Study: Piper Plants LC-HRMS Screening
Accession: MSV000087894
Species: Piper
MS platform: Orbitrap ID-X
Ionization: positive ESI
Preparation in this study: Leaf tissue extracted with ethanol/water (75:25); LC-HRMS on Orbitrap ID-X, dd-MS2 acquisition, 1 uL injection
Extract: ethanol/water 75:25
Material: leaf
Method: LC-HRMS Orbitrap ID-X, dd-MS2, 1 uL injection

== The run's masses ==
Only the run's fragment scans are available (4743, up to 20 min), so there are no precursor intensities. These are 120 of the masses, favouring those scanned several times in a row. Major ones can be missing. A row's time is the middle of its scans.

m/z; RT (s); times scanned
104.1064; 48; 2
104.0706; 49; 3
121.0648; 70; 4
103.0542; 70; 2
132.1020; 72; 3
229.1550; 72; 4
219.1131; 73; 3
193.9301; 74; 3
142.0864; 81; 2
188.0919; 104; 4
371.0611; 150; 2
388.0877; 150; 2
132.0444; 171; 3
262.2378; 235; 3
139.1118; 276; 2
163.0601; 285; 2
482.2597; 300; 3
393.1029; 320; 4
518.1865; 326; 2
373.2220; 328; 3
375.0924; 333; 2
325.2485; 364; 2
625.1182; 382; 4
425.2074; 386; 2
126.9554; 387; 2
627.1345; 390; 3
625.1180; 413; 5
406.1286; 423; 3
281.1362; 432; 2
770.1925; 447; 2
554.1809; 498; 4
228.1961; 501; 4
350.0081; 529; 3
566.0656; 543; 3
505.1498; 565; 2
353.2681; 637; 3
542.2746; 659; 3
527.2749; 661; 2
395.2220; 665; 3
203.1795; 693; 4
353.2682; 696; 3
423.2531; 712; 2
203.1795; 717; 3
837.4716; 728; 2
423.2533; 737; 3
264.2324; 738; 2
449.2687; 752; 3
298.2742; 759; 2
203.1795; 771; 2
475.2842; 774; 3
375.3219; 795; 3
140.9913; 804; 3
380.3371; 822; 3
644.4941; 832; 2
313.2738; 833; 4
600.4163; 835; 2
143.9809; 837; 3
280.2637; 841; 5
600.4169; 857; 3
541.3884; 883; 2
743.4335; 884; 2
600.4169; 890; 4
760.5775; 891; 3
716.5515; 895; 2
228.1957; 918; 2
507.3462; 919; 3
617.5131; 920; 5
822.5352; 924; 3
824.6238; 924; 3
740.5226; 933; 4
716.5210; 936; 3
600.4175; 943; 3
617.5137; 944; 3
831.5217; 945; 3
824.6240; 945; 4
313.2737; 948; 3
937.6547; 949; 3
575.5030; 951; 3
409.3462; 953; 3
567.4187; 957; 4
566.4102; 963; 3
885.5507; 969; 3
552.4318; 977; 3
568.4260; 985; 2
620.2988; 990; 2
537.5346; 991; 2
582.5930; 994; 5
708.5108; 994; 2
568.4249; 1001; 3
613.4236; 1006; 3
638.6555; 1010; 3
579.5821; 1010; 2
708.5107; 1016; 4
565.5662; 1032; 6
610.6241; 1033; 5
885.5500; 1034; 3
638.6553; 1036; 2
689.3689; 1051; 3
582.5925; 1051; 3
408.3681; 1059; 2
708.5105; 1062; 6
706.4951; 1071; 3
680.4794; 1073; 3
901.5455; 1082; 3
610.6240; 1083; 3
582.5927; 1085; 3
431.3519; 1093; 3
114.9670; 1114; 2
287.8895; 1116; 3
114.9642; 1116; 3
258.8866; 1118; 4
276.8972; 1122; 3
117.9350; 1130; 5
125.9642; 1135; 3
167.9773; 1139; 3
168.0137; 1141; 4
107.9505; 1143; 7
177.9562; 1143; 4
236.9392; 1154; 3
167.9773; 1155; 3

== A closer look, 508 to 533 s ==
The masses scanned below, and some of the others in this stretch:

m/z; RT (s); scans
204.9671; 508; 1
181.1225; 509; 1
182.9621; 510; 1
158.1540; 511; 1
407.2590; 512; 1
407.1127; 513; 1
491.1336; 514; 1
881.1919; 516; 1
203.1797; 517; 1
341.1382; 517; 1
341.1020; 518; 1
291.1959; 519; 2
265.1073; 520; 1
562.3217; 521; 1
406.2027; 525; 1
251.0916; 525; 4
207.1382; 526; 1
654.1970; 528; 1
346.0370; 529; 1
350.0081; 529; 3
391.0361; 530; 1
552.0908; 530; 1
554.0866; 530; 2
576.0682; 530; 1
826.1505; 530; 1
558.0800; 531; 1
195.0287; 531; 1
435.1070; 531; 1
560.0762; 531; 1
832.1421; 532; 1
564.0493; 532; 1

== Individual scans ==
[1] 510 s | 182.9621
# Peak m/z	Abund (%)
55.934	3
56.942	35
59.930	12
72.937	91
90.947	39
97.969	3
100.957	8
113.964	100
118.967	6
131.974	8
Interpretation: Reads as inorganic or metal-containing ion. (p = 0.80)

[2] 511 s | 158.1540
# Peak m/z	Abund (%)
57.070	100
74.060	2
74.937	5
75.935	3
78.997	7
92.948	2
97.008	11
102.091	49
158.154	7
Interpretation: C9H20NO+; most likely C9H19NO as [M+H]+. No structure assigned. (p = 0.92).
Peaks:
- 57.070 = C4H9+
- 102.091 = C5H12NO+
- 158.154 = C9H20NO+ (precursor)

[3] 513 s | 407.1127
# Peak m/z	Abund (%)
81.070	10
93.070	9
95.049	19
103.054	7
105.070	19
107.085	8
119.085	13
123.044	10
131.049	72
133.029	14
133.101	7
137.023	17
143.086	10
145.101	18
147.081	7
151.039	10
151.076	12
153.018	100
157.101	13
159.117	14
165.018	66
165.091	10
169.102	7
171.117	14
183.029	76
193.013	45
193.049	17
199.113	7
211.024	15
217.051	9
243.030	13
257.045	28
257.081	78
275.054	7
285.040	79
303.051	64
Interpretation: Tentative formulas, best first: C23H19O7+, score 0.86. If C23H19O7+: assigned product ions: 303.051 C15H11O7+, 285.040 C15H9O6+, 275.054 C14H11O6+, 257.081 C15H13O4+, 211.024 C9H7O6+, 193.049 C10H9O4+, 193.013 C9H5O5+, 183.029 C8H7O5+, 165.018 C8H5O4+, 157.101 C12H13+, 153.018 C7H5O4+, 151.076 C9H11O2+, 151.039 C8H7O3+, 147.081 C10H11O+, 145.101 C11H13+, 143.086 C11H11+, 137.023 C7H5O3+, 133.029 C8H5O2+, 131.049 C9H7O+, 123.044 C7H7O2+, 119.085 C9H11+, 107.085 C8H11+, 105.070 C8H9+, 103.054 C8H7+, 95.049 C6H7O+, 93.070 C7H9+, 81.070 C6H9+. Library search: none.

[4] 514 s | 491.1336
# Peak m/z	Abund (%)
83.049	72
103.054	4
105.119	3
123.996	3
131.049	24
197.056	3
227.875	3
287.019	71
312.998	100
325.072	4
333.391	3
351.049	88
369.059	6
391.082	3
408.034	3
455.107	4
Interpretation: Ion formula probably C27H23O9+. (p = 0.70).
Peaks:
- 83.049 = C5H7O+
- 103.054 = C8H7+
- 131.049 = C9H7O+
- 351.049 = C19H11O7+
- 369.059 = C19H13O8+

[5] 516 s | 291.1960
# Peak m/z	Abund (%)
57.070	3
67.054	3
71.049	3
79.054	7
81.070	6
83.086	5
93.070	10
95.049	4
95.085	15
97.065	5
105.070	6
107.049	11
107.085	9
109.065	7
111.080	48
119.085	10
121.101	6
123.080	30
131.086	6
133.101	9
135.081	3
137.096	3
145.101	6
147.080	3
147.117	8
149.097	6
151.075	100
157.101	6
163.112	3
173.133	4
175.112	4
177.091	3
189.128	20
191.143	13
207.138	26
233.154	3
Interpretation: The ion is C18H27O3+. (p = 0.97).
Peaks:
- 79.054 = C6H7+
- 81.070 = C6H9+
- 83.086 = C6H11+
- 93.070 = C7H9+
- 95.049 = C6H7O+
- 95.085 = C7H11+
- 97.065 = C6H9O+
- 105.070 = C8H9+
- 107.049 = C7H7O+
- 107.085 = C8H11+
- 109.065 = C7H9O+
- 111.080 = C7H11O+
- 119.085 = C9H11+
- 121.101 = C9H13+
- 123.080 = C8H11O+
- 131.086 = C10H11+
- 133.101 = C10H13+
- 145.101 = C11H13+
- 147.117 = C11H15+
- 149.097 = C10H13O+
- 151.075 = C9H11O2+
- 157.101 = C12H13+
- 173.133 = C13H17+
- 189.128 = C13H17O+
- 191.143 = C13H19O+
- 207.138 = C13H19O2+

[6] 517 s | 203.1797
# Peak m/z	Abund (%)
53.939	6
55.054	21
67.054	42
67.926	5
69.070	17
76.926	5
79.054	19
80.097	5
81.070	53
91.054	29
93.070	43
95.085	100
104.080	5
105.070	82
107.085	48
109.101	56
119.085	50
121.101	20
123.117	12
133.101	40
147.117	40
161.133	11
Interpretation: The ion is C15H23+. (p = 1.00).
Peaks:
- 55.054 = C4H7+
- 67.054 = C5H7+
- 69.070 = C5H9+
- 79.054 = C6H7+
- 81.070 = C6H9+
- 91.054 = C7H7+
- 93.070 = C7H9+
- 95.085 = C7H11+
- 105.070 = C8H9+
- 107.085 = C8H11+
- 109.101 = C8H13+
- 119.085 = C9H11+
- 121.101 = C9H13+
- 123.117 = C9H15+
- 133.101 = C10H13+
- 147.117 = C11H15+
- 161.133 = C12H17+

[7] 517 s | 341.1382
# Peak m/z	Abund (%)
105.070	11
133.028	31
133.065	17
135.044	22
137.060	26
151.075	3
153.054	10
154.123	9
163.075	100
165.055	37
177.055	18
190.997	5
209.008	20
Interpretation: The ion is C20H21O5+. (p = 1.00).
Possible structures for C20H20O5 [M+H]+ (probability):
- Futoenone, COC1=CC23CC(CC(c4ccc5c(c4)OCO5)C2C)OC3=CC1=O 0.06
- Burchellin, C=CCC12C=C(OC)C(=O)C=C1OC(c1ccc3c(c1)OCO3)C2C 0.04
- C=CCC12C(=O)C=C(OC)C(=O)C1C(c1ccc3c(c1)OCO3)C2C 0.03
- other 0.87
Peaks:
- 105.070 = C8H9+
- 133.028 = C8H5O2+
- 133.065 = C9H9O+
- 135.044 = C8H7O2+
- 137.060 = C8H9O2+
- 153.054 = C8H9O3+
- 163.075 = C10H11O2+
- 165.055 = C9H9O3+
- 177.055 = C10H9O3+

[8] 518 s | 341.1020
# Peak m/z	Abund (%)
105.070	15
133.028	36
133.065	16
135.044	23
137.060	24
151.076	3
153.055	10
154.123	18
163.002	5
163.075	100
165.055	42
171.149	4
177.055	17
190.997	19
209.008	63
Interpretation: The ion is C19H17O6+. (p = 0.98).
Peaks:
- 105.070 = C8H9+
- 133.028 = C8H5O2+
- 133.065 = C9H9O+
- 135.044 = C8H7O2+
- 137.060 = C8H9O2+
- 153.055 = C8H9O3+
- 163.075 = C10H11O2+
- 165.055 = C9H9O3+
- 177.055 = C10H9O3+
- 209.008 = C9H5O6+

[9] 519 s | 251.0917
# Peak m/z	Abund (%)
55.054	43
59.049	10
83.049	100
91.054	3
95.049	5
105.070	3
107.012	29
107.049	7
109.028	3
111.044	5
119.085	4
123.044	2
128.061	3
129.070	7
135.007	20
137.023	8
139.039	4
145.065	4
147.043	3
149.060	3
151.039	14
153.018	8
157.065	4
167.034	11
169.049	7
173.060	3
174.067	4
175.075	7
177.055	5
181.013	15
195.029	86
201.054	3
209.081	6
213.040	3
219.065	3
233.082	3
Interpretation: The ion is C13H15O5+. (p = 0.99).
Peaks:
- 55.054 = C4H7+
- 59.049 = C3H7O+
- 83.049 = C5H7O+
- 95.049 = C6H7O+
- 107.049 = C7H7O+
- 111.044 = C6H7O2+
- 129.070 = C10H9+
- 137.023 = C7H5O3+
- 139.039 = C7H7O3+
- 145.065 = C10H9O+
- 151.039 = C8H7O3+
- 153.018 = C7H5O4+
- 157.065 = C11H9O+
- 167.034 = C8H7O4+
- 169.049 = C8H9O4+
- 175.075 = C11H11O2+
- 177.055 = C10H9O3+
- 181.013 = C8H5O5+
- 195.029 = C9H7O5+
- 209.081 = C11H13O4+

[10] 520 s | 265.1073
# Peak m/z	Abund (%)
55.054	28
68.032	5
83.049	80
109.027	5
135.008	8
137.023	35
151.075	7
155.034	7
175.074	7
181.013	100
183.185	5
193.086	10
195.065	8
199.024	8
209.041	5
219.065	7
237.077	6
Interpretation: The ion is C14H17O5+. (p = 1.00).
Peaks:
- 55.054 = C4H7+
- 83.049 = C5H7O+
- 137.023 = C7H5O3+
- 151.075 = C9H11O2+
- 155.034 = C7H7O4+
- 175.074 = C11H11O2+
- 181.013 = C8H5O5+
- 193.086 = C11H13O3+
- 195.065 = C10H11O4+
- 219.065 = C12H11O4+

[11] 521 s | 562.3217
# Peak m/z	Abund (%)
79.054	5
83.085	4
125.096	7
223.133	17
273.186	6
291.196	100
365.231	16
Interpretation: Tentative formulas, best first: C27H48NO11+, score 0.79. If C27H48NO11+: peaks explained: 365.231 C21H33O5+, 291.196 C18H27O3+, 223.133 C13H19O3+, 125.096 C8H13O+, 83.085 C6H11+, 79.054 C6H7+. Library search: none.

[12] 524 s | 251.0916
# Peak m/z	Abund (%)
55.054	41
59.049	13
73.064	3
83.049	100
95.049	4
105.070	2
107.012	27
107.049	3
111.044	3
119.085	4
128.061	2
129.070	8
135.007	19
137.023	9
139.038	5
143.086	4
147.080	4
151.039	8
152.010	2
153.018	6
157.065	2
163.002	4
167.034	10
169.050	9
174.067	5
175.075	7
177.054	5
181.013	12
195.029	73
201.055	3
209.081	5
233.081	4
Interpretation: C13H15O5+; most likely C13H14O5 as [M+H]+. No structure assigned. (p = 0.96).
Possible structures for C13H14O5 [M+H]+ (probability):
- Cyclolanceaefolic acid methyl ester, COC(=O)c1cc(O)c2c(c1)C(=O)CC(C)(C)O2 0.14
- lanceaefolic acid methyl ester, COC(=O)c1cc(O)c(O)c(C(=O)C=C(C)C)c1 0.09
- COC(=O)c1cc(O)cc2c1C(=O)CC(C)(C)O2 0.08
- other 0.69
Peaks:
- 55.054 = C4H7+
- 59.049 = C3H7O+
- 83.049 = C5H7O+
- 95.049 = C6H7O+
- 129.070 = C10H9+
- 137.023 = C7H5O3+
- 139.038 = C7H7O3+
- 147.080 = C10H11O+
- 151.039 = C8H7O3+
- 153.018 = C7H5O4+
- 167.034 = C8H7O4+
- 169.050 = C8H9O4+
- 175.075 = C11H11O2+
- 177.054 = C10H9O3+
- 181.013 = C8H5O5+
- 195.029 = C9H7O5+
- 209.081 = C11H13O4+

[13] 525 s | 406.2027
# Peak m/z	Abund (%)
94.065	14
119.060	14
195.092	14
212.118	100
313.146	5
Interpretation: The ion is C26H24N5+. (p = 0.98). Likely class: Benzene and substituted derivatives.
Peaks:
- 94.065 = C6H8N+
- 119.060 = C7H7N2+
- 195.092 = C13H11N2+
- 212.118 = C13H14N3+

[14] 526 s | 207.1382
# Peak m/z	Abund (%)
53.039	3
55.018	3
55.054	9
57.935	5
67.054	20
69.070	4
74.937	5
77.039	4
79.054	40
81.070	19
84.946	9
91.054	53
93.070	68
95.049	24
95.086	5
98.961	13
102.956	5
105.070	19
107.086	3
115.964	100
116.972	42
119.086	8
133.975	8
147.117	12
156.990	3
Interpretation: Ion formula probably C13H19O2+. (p = 0.65).
Peaks:
- 55.054 = C4H7+
- 67.054 = C5H7+
- 79.054 = C6H7+
- 81.070 = C6H9+
- 91.054 = C7H7+
- 93.070 = C7H9+
- 95.049 = C6H7O+
- 95.086 = C7H11+
- 105.070 = C8H9+
- 119.086 = C9H11+
- 147.117 = C11H15+

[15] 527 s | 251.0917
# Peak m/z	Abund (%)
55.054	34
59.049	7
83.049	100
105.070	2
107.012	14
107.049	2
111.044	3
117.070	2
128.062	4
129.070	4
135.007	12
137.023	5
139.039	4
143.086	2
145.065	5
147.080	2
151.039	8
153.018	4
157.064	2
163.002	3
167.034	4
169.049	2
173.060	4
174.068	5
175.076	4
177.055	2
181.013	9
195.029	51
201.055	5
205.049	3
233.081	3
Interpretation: C13H15O5+; most likely C13H14O5 as [M+H]+. No structure assigned. (p = 0.95).
Possible structures for C13H14O5 [M+H]+ (probability):
- Cyclolanceaefolic acid methyl ester, COC(=O)c1cc(O)c2c(c1)C(=O)CC(C)(C)O2 0.14
- lanceaefolic acid methyl ester, COC(=O)c1cc(O)c(O)c(C(=O)C=C(C)C)c1 0.09
- COC(=O)c1cc(O)cc2c1C(=O)CC(C)(C)O2 0.08
- other 0.69
Peaks:
- 55.054 = C4H7+
- 59.049 = C3H7O+
- 83.049 = C5H7O+
- 129.070 = C10H9+
- 137.023 = C7H5O3+
- 139.039 = C7H7O3+
- 145.065 = C10H9O+
- 151.039 = C8H7O3+
- 173.060 = C11H9O2+
- 175.076 = C11H11O2+
- 181.013 = C8H5O5+
- 195.029 = C9H7O5+
- 201.055 = C12H9O3+

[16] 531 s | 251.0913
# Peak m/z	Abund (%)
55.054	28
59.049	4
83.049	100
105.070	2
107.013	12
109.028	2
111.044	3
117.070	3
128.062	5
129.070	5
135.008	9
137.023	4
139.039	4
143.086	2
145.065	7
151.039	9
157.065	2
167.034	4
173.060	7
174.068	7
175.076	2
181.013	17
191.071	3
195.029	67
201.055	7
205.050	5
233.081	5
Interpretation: C13H15O5+; most likely C13H14O5 as [M+H]+. No structure assigned. (p = 0.94).
Possible structures for C13H14O5 [M+H]+ (probability):
- Cyclolanceaefolic acid methyl ester, COC(=O)c1cc(O)c2c(c1)C(=O)CC(C)(C)O2 0.14
- lanceaefolic acid methyl ester, COC(=O)c1cc(O)c(O)c(C(=O)C=C(C)C)c1 0.09
- COC(=O)c1cc(O)cc2c1C(=O)CC(C)(C)O2 0.08
- other 0.69
Peaks:
- 55.054 = C4H7+
- 83.049 = C5H7O+
- 129.070 = C10H9+
- 145.065 = C10H9O+
- 151.039 = C8H7O3+
- 173.060 = C11H9O2+
- 181.013 = C8H5O5+
- 195.029 = C9H7O5+
- 201.055 = C12H9O3+
- 205.050 = C11H9O4+
- 233.081 = C13H13O4+

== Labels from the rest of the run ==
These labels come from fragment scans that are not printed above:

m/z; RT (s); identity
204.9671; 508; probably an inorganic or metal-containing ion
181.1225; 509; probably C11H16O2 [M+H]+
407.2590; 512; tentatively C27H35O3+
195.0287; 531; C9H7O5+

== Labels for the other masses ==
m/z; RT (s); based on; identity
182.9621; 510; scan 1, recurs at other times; probably an inorganic or metal-containing ion (perhaps background, or a peak's tail)
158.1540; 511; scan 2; probably C9H19NO [M+H]+
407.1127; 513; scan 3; unknown
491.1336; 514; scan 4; tentatively C27H23O9+
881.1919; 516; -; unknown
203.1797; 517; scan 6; C15H23+
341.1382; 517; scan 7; C20H21O5+
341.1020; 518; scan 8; C19H17O6+
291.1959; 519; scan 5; C18H27O3+
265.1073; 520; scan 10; C14H17O5+
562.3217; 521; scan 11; unknown
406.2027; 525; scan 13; C26H24N5+
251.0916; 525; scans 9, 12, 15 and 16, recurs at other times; probably C13H14O5 [M+H]+ (perhaps background, or a peak's tail)
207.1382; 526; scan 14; tentatively C13H19O2+
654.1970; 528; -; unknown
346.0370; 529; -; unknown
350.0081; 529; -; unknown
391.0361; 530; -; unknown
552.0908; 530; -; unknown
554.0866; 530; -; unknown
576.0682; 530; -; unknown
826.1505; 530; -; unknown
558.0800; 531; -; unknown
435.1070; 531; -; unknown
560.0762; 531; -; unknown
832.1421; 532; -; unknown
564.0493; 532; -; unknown